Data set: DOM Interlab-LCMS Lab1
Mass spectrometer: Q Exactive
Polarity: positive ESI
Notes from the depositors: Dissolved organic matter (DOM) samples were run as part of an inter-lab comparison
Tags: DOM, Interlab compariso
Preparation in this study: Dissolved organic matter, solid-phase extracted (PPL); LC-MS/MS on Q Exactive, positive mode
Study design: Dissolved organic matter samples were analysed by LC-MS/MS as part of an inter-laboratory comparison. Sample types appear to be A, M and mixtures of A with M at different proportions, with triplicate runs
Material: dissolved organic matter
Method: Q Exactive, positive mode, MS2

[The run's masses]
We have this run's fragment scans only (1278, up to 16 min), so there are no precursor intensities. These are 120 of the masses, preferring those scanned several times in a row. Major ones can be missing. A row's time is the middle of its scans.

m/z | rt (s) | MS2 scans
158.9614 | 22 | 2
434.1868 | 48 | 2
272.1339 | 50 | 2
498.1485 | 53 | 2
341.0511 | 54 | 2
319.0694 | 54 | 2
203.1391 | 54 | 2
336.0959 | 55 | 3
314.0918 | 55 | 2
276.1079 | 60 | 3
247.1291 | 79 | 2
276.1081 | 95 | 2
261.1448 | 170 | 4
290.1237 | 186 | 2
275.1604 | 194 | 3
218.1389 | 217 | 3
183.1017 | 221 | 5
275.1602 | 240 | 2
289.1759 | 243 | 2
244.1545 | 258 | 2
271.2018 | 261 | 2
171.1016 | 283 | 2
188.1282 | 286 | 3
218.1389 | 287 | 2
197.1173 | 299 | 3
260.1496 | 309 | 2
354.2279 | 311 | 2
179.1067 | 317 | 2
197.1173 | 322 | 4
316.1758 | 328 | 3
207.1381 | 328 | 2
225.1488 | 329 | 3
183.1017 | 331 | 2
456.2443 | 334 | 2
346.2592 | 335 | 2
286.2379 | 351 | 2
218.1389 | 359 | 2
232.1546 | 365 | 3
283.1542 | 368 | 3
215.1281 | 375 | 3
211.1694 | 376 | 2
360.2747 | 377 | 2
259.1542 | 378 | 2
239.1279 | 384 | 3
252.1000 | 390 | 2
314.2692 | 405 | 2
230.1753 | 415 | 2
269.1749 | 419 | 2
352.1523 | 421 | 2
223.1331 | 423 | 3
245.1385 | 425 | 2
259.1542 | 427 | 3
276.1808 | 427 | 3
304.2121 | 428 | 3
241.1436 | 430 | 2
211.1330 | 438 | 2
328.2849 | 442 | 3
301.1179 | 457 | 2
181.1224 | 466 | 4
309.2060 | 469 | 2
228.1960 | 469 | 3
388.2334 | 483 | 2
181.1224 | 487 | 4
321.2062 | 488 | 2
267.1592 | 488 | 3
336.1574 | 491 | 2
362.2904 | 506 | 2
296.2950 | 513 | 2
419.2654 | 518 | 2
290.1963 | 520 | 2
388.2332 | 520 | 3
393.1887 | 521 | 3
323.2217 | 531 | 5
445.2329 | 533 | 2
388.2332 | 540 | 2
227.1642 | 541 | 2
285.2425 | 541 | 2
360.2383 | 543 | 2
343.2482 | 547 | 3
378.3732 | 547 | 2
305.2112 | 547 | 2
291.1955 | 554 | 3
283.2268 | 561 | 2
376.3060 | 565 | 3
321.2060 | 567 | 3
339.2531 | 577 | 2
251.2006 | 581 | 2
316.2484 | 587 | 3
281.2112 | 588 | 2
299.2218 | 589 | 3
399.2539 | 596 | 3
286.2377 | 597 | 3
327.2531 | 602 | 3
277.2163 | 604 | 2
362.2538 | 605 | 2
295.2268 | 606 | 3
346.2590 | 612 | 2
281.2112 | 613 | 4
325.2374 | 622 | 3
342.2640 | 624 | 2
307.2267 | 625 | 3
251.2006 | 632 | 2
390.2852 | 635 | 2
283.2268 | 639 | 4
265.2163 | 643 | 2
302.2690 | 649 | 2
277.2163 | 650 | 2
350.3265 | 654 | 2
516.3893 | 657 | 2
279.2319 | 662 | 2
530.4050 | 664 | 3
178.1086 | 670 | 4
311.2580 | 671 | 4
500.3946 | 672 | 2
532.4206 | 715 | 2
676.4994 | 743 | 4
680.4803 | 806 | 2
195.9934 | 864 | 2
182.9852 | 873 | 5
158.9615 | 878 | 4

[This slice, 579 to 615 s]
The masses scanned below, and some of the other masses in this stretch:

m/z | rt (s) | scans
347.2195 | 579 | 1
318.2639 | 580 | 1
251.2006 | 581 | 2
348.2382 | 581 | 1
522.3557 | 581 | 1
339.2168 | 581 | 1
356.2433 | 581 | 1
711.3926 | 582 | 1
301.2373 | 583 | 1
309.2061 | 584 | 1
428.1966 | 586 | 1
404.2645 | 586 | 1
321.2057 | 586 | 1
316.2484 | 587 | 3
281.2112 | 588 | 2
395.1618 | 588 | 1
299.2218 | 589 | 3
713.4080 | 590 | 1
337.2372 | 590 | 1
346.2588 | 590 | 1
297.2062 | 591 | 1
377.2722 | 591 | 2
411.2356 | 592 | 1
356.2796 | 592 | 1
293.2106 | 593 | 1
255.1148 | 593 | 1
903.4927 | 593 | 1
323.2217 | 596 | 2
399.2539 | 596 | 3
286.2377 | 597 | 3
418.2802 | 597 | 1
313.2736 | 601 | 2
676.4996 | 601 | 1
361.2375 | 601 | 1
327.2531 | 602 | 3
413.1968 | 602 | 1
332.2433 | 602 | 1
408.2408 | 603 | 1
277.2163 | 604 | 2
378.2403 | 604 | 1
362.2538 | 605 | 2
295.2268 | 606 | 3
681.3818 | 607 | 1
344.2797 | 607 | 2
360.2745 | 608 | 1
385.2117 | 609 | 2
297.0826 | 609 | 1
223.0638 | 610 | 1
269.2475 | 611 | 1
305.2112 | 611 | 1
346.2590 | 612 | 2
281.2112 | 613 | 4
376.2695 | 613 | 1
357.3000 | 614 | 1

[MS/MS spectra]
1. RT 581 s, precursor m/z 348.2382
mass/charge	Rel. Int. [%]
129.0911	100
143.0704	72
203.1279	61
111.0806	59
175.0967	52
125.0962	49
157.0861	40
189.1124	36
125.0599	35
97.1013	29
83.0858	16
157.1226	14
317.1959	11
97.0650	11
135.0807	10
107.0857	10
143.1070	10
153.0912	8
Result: Likely formula C17H30O6 ([M+NH4]+, ion C17H34NO6+).
Peak assignments: 83.0858 C6H11+ | 97.0650 C6H9O+ | 97.1013 C7H13+ | 107.0857 C8H11+ | 111.0806 C7H11O+ | 125.0599 C7H9O2+ | 125.0962 C8H13O+ | 129.0911 C7H13O2+ | 135.0807 C9H11O+ | 143.0704 C7H11O3+ | 143.1070 C8H15O2+ | 153.0912 C9H13O2+ | 157.0861 C8H13O3+ | 157.1226 C9H17O2+ | 175.0967 C8H15O4+ | 189.1124 C9H17O4+ | 203.1279 C10H19O4+ | 317.1959 C16H29O6+ loss of CH5N

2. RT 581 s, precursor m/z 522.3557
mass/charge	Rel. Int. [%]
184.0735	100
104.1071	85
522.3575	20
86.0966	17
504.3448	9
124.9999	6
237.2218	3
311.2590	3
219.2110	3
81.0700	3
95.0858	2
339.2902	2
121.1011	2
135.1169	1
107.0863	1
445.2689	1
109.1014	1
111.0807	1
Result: LPC 18:1, C26H52NO7P, [M+H]+; lysophosphatidylcholine by its class-specific fragments.
Peak assignments: 86.0966 C5H12N+ | 104.1071 C5H14NO+ | 124.9999 C2H6O4P+ | 184.0735 C5H15NO4P+ | 504.3448 C26H51NO6P+ loss of H2O | 522.3575 precursor

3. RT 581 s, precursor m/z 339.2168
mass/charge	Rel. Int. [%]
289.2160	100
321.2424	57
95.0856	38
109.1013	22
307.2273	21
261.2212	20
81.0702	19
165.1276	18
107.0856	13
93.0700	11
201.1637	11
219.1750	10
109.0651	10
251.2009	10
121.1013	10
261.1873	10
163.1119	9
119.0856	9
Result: Likely formula C19H30O5 ([M+H]+, ion C19H31O5+).
Peak assignments: 81.0702 C6H9+ | 93.0700 C7H9+ | 95.0856 C7H11+ | 107.0856 C8H11+ | 109.0651 C7H9O+ | 109.1013 C8H13+ | 119.0856 C9H11+ | 163.1119 C11H15O+ | 165.1276 C11H17O+ | 201.1637 C15H21+ | 219.1750 C15H23O+ | 251.2009 C16H27O2+ loss of C3H4O3 | 261.2212 C18H29O+ loss of CH2O4

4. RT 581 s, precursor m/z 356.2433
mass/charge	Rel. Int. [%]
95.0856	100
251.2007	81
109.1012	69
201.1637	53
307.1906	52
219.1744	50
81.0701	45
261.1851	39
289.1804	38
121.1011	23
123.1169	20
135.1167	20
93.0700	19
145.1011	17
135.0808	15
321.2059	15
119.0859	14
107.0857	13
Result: Appears at about the same time as scan 3, and the two masses fit one molecule, C19H30O5, as [M+H]+ there and [M+NH4]+ here. The ion is then C19H34NO5+.
Peak assignments: 81.0701 C6H9+ | 93.0700 C7H9+ | 95.0856 C7H11+ | 107.0857 C8H11+ | 109.1012 C8H13+ | 119.0859 C9H11+ | 123.1169 C9H15+ | 135.0808 C9H11O+ | 135.1167 C10H15+ | 145.1011 C11H13+ | 219.1744 C15H23O+ | 251.2007 C16H27O2+ | 261.1851 C17H25O2+ | 289.1804 C18H25O3+ | 307.1906 C18H27O4+ | 321.2059 C19H29O4+ loss of H2O + NH3

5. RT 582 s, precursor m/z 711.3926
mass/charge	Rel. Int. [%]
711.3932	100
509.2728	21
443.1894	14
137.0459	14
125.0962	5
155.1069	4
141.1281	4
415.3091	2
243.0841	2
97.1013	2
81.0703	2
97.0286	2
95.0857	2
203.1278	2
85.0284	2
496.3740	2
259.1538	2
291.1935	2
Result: Ranked ion formulas (unconfirmed): C33H55N6O11+, score 0.17. Fragments with one fitting formula: 155.1069 C9H15O2+, 137.0459 C5H5N4O+, 125.0962 C8H13O+, 97.1013 C7H13+, 97.0286 C5H5O2+, 95.0857 C7H11+, 85.0284 C4H5O2+, 81.0703 C6H9+.

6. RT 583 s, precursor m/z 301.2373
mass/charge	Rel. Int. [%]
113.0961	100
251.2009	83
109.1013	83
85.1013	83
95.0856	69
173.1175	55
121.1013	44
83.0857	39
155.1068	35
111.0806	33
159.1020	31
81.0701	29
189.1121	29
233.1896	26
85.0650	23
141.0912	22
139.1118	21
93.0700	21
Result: Likely formula C17H32O4 ([M+H]+, ion C17H33O4+).
Peak assignments: 81.0701 C6H9+ | 83.0857 C6H11+ | 85.0650 C5H9O+ | 85.1013 C6H13+ | 93.0700 C7H9+ | 95.0856 C7H11+ | 109.1013 C8H13+ | 111.0806 C7H11O+ | 113.0961 C7H13O+ | 139.1118 C9H15O+ | 141.0912 C8H13O2+ | 155.1068 C9H15O2+ | 159.1020 C8H15O3+ | 173.1175 C9H17O3+ | 189.1121 C9H17O4+ | 233.1896 C16H25O+ | 251.2009 C16H27O2+

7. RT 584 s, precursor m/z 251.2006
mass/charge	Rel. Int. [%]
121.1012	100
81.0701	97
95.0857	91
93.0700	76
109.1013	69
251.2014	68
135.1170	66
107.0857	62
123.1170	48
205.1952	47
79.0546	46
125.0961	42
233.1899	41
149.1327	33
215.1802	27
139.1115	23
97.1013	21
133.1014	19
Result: The ion is C16H27O2+.
Peak assignments: 79.0546 C6H7+ | 81.0701 C6H9+ | 93.0700 C7H9+ | 95.0857 C7H11+ | 97.1013 C7H13+ | 107.0857 C8H11+ | 109.1013 C8H13+ | 123.1170 C9H15+ | 125.0961 C8H13O+ | 133.1014 C10H13+ | 135.1170 C10H15+ | 139.1115 C9H15O+ | 149.1327 C11H17+ | 205.1952 C15H25+ loss of CH2O2 | 215.1802 C16H23+ loss of 2 H2O | 233.1899 C16H25O+ loss of H2O | 251.2014 precursor

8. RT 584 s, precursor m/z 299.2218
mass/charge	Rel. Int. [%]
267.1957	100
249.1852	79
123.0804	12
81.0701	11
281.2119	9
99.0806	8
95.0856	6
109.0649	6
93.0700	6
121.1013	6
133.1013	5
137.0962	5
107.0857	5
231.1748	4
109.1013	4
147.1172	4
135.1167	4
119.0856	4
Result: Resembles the [M+H]+ spectrum of FA 14:1 methyl ester (m/z 241.2162); the precursor differs by +C2H2O2. 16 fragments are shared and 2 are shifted. So [M+H]+ of C17H30O4. The formula is firmer than the structure.
Peak assignments: 81.0701 C6H9+ | 93.0700 C7H9+ | 95.0856 C7H11+ | 99.0806 C6H11O+ | 107.0857 C8H11+ | 109.1013 C8H13+ | 135.1167 C10H15+ | 249.1852 C16H25O2+ | 267.1957 C16H27O3+ loss of CH4O

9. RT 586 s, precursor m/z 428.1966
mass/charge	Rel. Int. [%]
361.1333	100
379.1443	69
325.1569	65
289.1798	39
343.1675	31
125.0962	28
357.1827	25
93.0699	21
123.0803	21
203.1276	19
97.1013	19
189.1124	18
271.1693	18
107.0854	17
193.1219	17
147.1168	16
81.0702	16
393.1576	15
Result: Fragments with one fitting formula: 147.1168 C11H15+, 125.0962 C8H13O+, 123.0803 C8H11O+, 107.0854 C8H11+, 97.1013 C7H13+, 93.0699 C7H9+, 81.0702 C6H9+.

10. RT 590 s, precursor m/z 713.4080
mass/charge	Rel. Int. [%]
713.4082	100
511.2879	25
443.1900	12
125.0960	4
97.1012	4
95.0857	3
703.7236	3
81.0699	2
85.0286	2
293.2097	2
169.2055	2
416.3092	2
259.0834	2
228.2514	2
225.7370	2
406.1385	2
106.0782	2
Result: Likely formula C35H62O13 ([M+Na]+, ion C35H62NaO13+).
Peak assignments: 81.0699 C6H9+ | 85.0286 C4H5O2+ | 95.0857 C7H11+ | 97.1012 C7H13+ | 125.0960 C8H13O+ | 293.2097 C16H30NaO3+ | 443.1900 C19H32NaO10+ | 511.2879 C25H44NaO9+ | 713.4082 precursor

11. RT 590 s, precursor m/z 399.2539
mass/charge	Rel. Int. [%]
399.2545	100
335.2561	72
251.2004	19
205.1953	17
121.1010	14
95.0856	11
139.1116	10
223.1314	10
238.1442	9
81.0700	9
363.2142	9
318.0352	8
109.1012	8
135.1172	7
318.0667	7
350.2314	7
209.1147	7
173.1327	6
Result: Fragments with one fitting formula: 173.1327 C13H17+, 139.1116 C9H15O+, 135.1172 C10H15+, 109.1012 C8H13+, 95.0856 C7H11+, 81.0700 C6H9+.

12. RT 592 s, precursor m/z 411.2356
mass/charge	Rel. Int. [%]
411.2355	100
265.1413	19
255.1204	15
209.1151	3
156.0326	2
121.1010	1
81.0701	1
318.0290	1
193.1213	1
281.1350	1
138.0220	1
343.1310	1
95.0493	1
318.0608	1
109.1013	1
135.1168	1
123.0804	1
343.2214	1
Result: Tentative composition C20H36NaO7+.
Peak assignments: 81.0701 C6H9+ | 95.0493 C6H7O+ | 109.1013 C8H13+ | 135.1168 C10H15+ | 209.1151 C10H18NaO3+ | 255.1204 C11H20NaO5+ | 265.1413 C13H22NaO4+ | 411.2355 precursor

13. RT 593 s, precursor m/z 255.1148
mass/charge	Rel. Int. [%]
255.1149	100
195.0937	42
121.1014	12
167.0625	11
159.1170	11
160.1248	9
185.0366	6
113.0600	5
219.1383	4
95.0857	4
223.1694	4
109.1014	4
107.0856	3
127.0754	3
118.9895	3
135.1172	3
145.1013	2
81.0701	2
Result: Tentative composition C14H20ClO2+.
Peak assignments: 81.0701 C6H9+ | 95.0857 C7H11+ | 107.0856 C8H11+ | 109.1014 C8H13+ | 113.0600 C6H9O2+ | 118.9895 C4H4ClO2+ | 127.0754 C7H11O2+ | 135.1172 C10H15+ | 145.1013 C11H13+ | 159.1170 C12H15+ loss of C2H5ClO2 | 160.1248 C12H16+• | 167.0625 C10H12Cl+ loss of C4H8O2 | 185.0366 C9H10ClO2+ loss of C5H10 | 195.0937 C12H16Cl+ loss of C2H4O2 | 219.1383 C14H19O2+ loss of HCl | 255.1149 precursor

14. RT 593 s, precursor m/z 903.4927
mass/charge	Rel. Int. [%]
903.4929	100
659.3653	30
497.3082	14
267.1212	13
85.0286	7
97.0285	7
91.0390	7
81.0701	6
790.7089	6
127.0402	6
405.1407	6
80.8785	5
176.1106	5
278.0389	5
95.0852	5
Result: Fragments with one fitting formula: 97.0285 C5H5O2+, 95.0852 C7H11+, 91.0390 C3H7O3+, 85.0286 C4H5O2+, 81.0701 C6H9+.

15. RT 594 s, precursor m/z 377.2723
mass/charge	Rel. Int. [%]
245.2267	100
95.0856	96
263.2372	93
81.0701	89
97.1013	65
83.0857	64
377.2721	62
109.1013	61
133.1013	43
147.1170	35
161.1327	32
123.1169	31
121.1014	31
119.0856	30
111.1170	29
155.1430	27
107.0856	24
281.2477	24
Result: Ranked ion formulas (unconfirmed): C20H41O4S+, score 0.89. Top candidate: [M+H]+ of C20H40O4S. Under C20H41O4S+: assigned product ions: 281.2477 C18H33O2+, 263.2372 C18H31O+, 245.2267 C18H29+, 161.1327 C12H17+, 155.1430 C10H19O+, 147.1170 C11H15+, 133.1013 C10H13+, 123.1169 C9H15+, 119.0856 C9H11+, 111.1170 C8H15+, 109.1013 C8H13+, 107.0856 C8H11+, 97.1013 C7H13+, 95.0856 C7H11+, 83.0857 C6H11+, 81.0701 C6H9+.

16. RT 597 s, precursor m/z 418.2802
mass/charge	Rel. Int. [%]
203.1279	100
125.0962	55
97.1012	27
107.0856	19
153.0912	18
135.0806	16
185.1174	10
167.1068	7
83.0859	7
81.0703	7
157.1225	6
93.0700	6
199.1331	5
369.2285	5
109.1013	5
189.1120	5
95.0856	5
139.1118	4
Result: Likely formula C21H36O7 ([M+NH4]+, ion C21H40NO7+). Likely class: Carboxylic acids and derivatives.
Peak assignments: 81.0703 C6H9+ | 83.0859 C6H11+ | 93.0700 C7H9+ | 95.0856 C7H11+ | 97.1012 C7H13+ | 107.0856 C8H11+ | 109.1013 C8H13+ | 125.0962 C8H13O+ | 135.0806 C9H11O+ | 139.1118 C9H15O+ | 153.0912 C9H13O2+ | 157.1225 C9H17O2+ | 167.1068 C10H15O2+ | 185.1174 C10H17O3+ | 189.1120 C9H17O4+ | 199.1331 C11H19O3+ | 203.1279 C10H19O4+ | 369.2285 C20H33O6+

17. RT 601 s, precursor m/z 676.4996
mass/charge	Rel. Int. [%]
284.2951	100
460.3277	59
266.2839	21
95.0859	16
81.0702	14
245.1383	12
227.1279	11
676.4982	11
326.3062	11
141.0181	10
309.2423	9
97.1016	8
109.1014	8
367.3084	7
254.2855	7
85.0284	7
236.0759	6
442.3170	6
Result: Likely formula C36H69NO10 ([M+H]+, ion C36H70NO10+).
Peak assignments: 81.0702 C6H9+ | 85.0284 C4H5O2+ | 95.0859 C7H11+ | 97.1016 C7H13+ | 109.1014 C8H13+ | 141.0181 C6H5O4+ | 227.1279 C12H19O4+ | 236.0759 C8H14NO7+ | 245.1383 C12H21O5+ | 254.2855 C17H36N+ | 266.2839 C18H36N+ | 284.2951 C18H38NO+ | 309.2423 C19H33O3+ | 326.3062 C20H40NO2+ | 442.3170 C24H44NO6+ | 460.3277 C24H46NO7+ | 676.4982 precursor

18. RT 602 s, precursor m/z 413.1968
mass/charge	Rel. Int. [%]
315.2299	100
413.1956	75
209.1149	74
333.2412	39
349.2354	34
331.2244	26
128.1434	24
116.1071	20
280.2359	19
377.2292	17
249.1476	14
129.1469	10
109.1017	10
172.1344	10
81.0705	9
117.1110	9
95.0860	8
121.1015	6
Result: Tentative composition C19H34NaO6S+.
Peak assignments: 81.0705 C6H9+ | 95.0860 C7H11+ | 109.1017 C8H13+ | 209.1149 C10H18NaO3+ | 315.2299 C19H32NaO2+ loss of H2O4S | 331.2244 C19H32NaO3+ loss of H2O3S | 333.2412 C19H34NaO3+ loss of SO3 | 349.2354 C19H34NaO4+ loss of O2S | 413.1956 precursor

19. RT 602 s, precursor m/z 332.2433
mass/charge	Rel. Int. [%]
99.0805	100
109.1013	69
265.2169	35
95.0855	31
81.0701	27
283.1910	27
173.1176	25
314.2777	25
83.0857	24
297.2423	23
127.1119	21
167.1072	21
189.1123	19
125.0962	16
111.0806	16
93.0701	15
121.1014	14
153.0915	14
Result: Likely formula C17H30O5 ([M+NH4]+, ion C17H34NO5+).
Peak assignments: 81.0701 C6H9+ | 83.0857 C6H11+ | 93.0701 C7H9+ | 95.0855 C7H11+ | 99.0805 C6H11O+ | 109.1013 C8H13+ | 111.0806 C7H11O+ | 125.0962 C8H13O+ | 127.1119 C8H15O+ | 153.0915 C9H13O2+ | 167.1072 C10H15O2+ | 173.1176 C9H17O3+ | 189.1123 C9H17O4+ | 283.1910 C16H27O4+

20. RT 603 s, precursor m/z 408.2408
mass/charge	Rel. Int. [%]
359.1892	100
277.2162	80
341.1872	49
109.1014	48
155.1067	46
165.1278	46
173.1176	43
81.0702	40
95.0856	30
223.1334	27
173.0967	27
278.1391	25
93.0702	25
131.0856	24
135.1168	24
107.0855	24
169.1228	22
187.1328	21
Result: Tentative composition C19H38NO6S+. A better scan would help confirm this.
Peak assignments: 81.0702 C6H9+ | 93.0702 C7H9+ | 95.0856 C7H11+ | 107.0855 C8H11+ | 109.1014 C8H13+ | 131.0856 C10H11+ | 135.1168 C10H15+ | 155.1067 C9H15O2+ | 165.1278 C11H17O+ | 169.1228 C10H17O2+ | 173.0967 C12H13O+ | 173.1176 C9H17O3+ | 187.1328 C10H19O3+ | 223.1334 C13H19O3+ | 277.2162 C18H29O2+ | 359.1892 C18H31O5S+

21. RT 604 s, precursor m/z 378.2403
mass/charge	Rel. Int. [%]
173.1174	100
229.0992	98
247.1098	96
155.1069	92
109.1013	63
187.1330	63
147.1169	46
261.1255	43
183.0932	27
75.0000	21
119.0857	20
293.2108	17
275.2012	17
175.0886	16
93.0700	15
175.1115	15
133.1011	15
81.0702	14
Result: Ranked ion formulas (unconfirmed): C18H37NO5P+, score 0.65. Top candidate: [M+H]+ of C18H36NO5P. Under C18H37NO5P+: assigned product ions: 275.2012 C18H27O2+, 261.1255 C12H22O4P+, 247.1098 C11H20O4P+, 175.1115 C12H15O+, 155.1069 C9H15O2+, 147.1169 C11H15+, 133.1011 C10H13+, 119.0857 C9H11+, 109.1013 C8H13+, 93.0700 C7H9+, 81.0702 C6H9+.

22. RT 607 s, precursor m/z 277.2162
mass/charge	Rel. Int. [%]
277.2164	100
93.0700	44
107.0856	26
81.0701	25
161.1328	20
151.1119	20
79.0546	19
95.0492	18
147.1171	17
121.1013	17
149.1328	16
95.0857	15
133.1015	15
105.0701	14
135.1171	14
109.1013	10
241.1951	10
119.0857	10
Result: The ion is C18H29O2+.
Peak assignments: 79.0546 C6H7+ | 81.0701 C6H9+ | 93.0700 C7H9+ | 95.0492 C6H7O+ | 95.0857 C7H11+ | 105.0701 C8H9+ | 107.0856 C8H11+ | 109.1013 C8H13+ | 119.0857 C9H11+ | 133.1015 C10H13+ | 135.1171 C10H15+ | 147.1171 C11H15+ | 149.1328 C11H17+ | 151.1119 C10H15O+ | 161.1328 C12H17+ | 241.1951 C18H25+ loss of 2 H2O | 277.2164 precursor

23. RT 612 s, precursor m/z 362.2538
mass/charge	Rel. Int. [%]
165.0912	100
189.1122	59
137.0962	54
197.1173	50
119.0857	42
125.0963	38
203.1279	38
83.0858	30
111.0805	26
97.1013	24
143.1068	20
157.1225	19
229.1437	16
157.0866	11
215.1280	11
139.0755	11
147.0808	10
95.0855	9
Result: The ion is C18H36NO6+.
Peak assignments: 83.0858 C6H11+ | 95.0855 C7H11+ | 97.1013 C7H13+ | 111.0805 C7H11O+ | 119.0857 C9H11+ | 125.0963 C8H13O+ | 137.0962 C9H13O+ | 139.0755 C8H11O2+ | 143.1068 C8H15O2+ | 147.0808 C10H11O+ | 157.0866 C8H13O3+ | 157.1225 C9H17O2+ | 165.0912 C10H13O2+ | 189.1122 C9H17O4+ | 197.1173 C11H17O3+ | 203.1279 C10H19O4+ | 215.1280 C11H19O4+ | 229.1437 C12H21O4+

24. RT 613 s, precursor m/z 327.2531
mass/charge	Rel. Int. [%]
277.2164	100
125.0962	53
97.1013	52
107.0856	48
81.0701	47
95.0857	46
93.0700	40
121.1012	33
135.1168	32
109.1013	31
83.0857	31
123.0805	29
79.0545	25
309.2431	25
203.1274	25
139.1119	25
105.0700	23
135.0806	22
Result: Likely formula C19H34O4 ([M+H]+, ion C19H35O4+).
Peak assignments: 79.0545 C6H7+ | 81.0701 C6H9+ | 83.0857 C6H11+ | 93.0700 C7H9+ | 95.0857 C7H11+ | 97.1013 C7H13+ | 105.0700 C8H9+ | 107.0856 C8H11+ | 109.1013 C8H13+ | 123.0805 C8H11O+ | 125.0962 C8H13O+ | 135.0806 C9H11O+ | 135.1168 C10H15+ | 139.1119 C9H15O+ | 203.1274 C10H19O4+ | 277.2164 C18H29O2+ | 309.2431 C19H33O3+ loss of H2O

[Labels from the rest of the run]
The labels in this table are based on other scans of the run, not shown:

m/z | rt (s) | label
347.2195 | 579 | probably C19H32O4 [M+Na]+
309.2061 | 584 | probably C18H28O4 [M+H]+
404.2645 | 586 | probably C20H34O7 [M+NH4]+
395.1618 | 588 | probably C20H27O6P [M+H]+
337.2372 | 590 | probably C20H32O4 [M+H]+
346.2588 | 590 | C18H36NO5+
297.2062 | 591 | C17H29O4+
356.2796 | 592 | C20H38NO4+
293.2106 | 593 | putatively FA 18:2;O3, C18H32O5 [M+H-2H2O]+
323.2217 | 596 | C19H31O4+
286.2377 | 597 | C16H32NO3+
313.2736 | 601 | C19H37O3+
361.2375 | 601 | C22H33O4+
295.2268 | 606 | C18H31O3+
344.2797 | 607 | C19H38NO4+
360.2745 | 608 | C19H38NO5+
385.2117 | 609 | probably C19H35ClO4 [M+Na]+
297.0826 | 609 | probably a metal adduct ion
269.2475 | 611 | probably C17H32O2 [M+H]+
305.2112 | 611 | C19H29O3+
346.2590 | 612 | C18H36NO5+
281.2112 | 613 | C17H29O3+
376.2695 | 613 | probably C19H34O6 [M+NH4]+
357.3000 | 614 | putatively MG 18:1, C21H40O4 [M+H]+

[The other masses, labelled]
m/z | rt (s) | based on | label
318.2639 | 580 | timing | probably [M+NH4]+ of the molecule that gives 301.2373 (C17H32O4)
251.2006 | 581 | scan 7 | C16H27O2+
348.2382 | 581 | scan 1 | probably C17H30O6 [M+NH4]+
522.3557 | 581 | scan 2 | LPC 18:1, C26H52NO7P [M+H]+
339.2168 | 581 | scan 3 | probably C19H30O5 [M+H]+
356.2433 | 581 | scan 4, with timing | probably [M+NH4]+ of the molecule that gives 339.2168 (C19H30O5)
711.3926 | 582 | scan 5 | unknown
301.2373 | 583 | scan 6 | probably C17H32O4 [M+H]+
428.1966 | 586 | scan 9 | unknown
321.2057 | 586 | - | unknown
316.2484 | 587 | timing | probably [M+NH4]+ of the molecule that gives 299.2218 (C17H30O4)
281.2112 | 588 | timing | probably [M+H-H2O]+ of the molecule that gives 299.2218 (C17H30O4)
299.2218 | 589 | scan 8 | probably C17H30O4 [M+H]+
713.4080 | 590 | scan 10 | probably C35H62O13 [M+Na]+
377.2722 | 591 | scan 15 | unknown
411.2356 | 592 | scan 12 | tentatively C20H36NaO7+
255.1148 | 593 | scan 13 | tentatively C14H20ClO2+
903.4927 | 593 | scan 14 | unknown
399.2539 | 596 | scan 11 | unknown
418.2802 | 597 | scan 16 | probably C21H36O7 [M+NH4]+
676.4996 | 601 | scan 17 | probably C36H69NO10 [M+H]+
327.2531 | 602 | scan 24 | probably C19H34O4 [M+H]+
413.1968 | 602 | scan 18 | tentatively C19H34NaO6S+
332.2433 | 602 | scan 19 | probably C17H30O5 [M+NH4]+
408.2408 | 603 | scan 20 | tentatively C19H38NO6S+
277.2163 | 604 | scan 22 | C18H29O2+
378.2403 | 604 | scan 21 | unknown
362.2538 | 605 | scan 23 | C18H36NO6+
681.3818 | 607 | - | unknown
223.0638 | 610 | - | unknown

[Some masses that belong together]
- At 581 s, 2 masses probably come from one molecule, C19H30O5: 339.2168 [M+H]+ and 356.2433 [M+NH4]+.
- At 583 s, 2 masses probably come from one molecule, C17H32O4: 301.2373 [M+H]+ and 318.2639 [M+NH4]+.
- At 589 s, 3 masses probably come from one molecule, C17H30O4: 299.2218 [M+H]+, 316.2484 [M+NH4]+ and 281.2112 [M+H-H2O]+.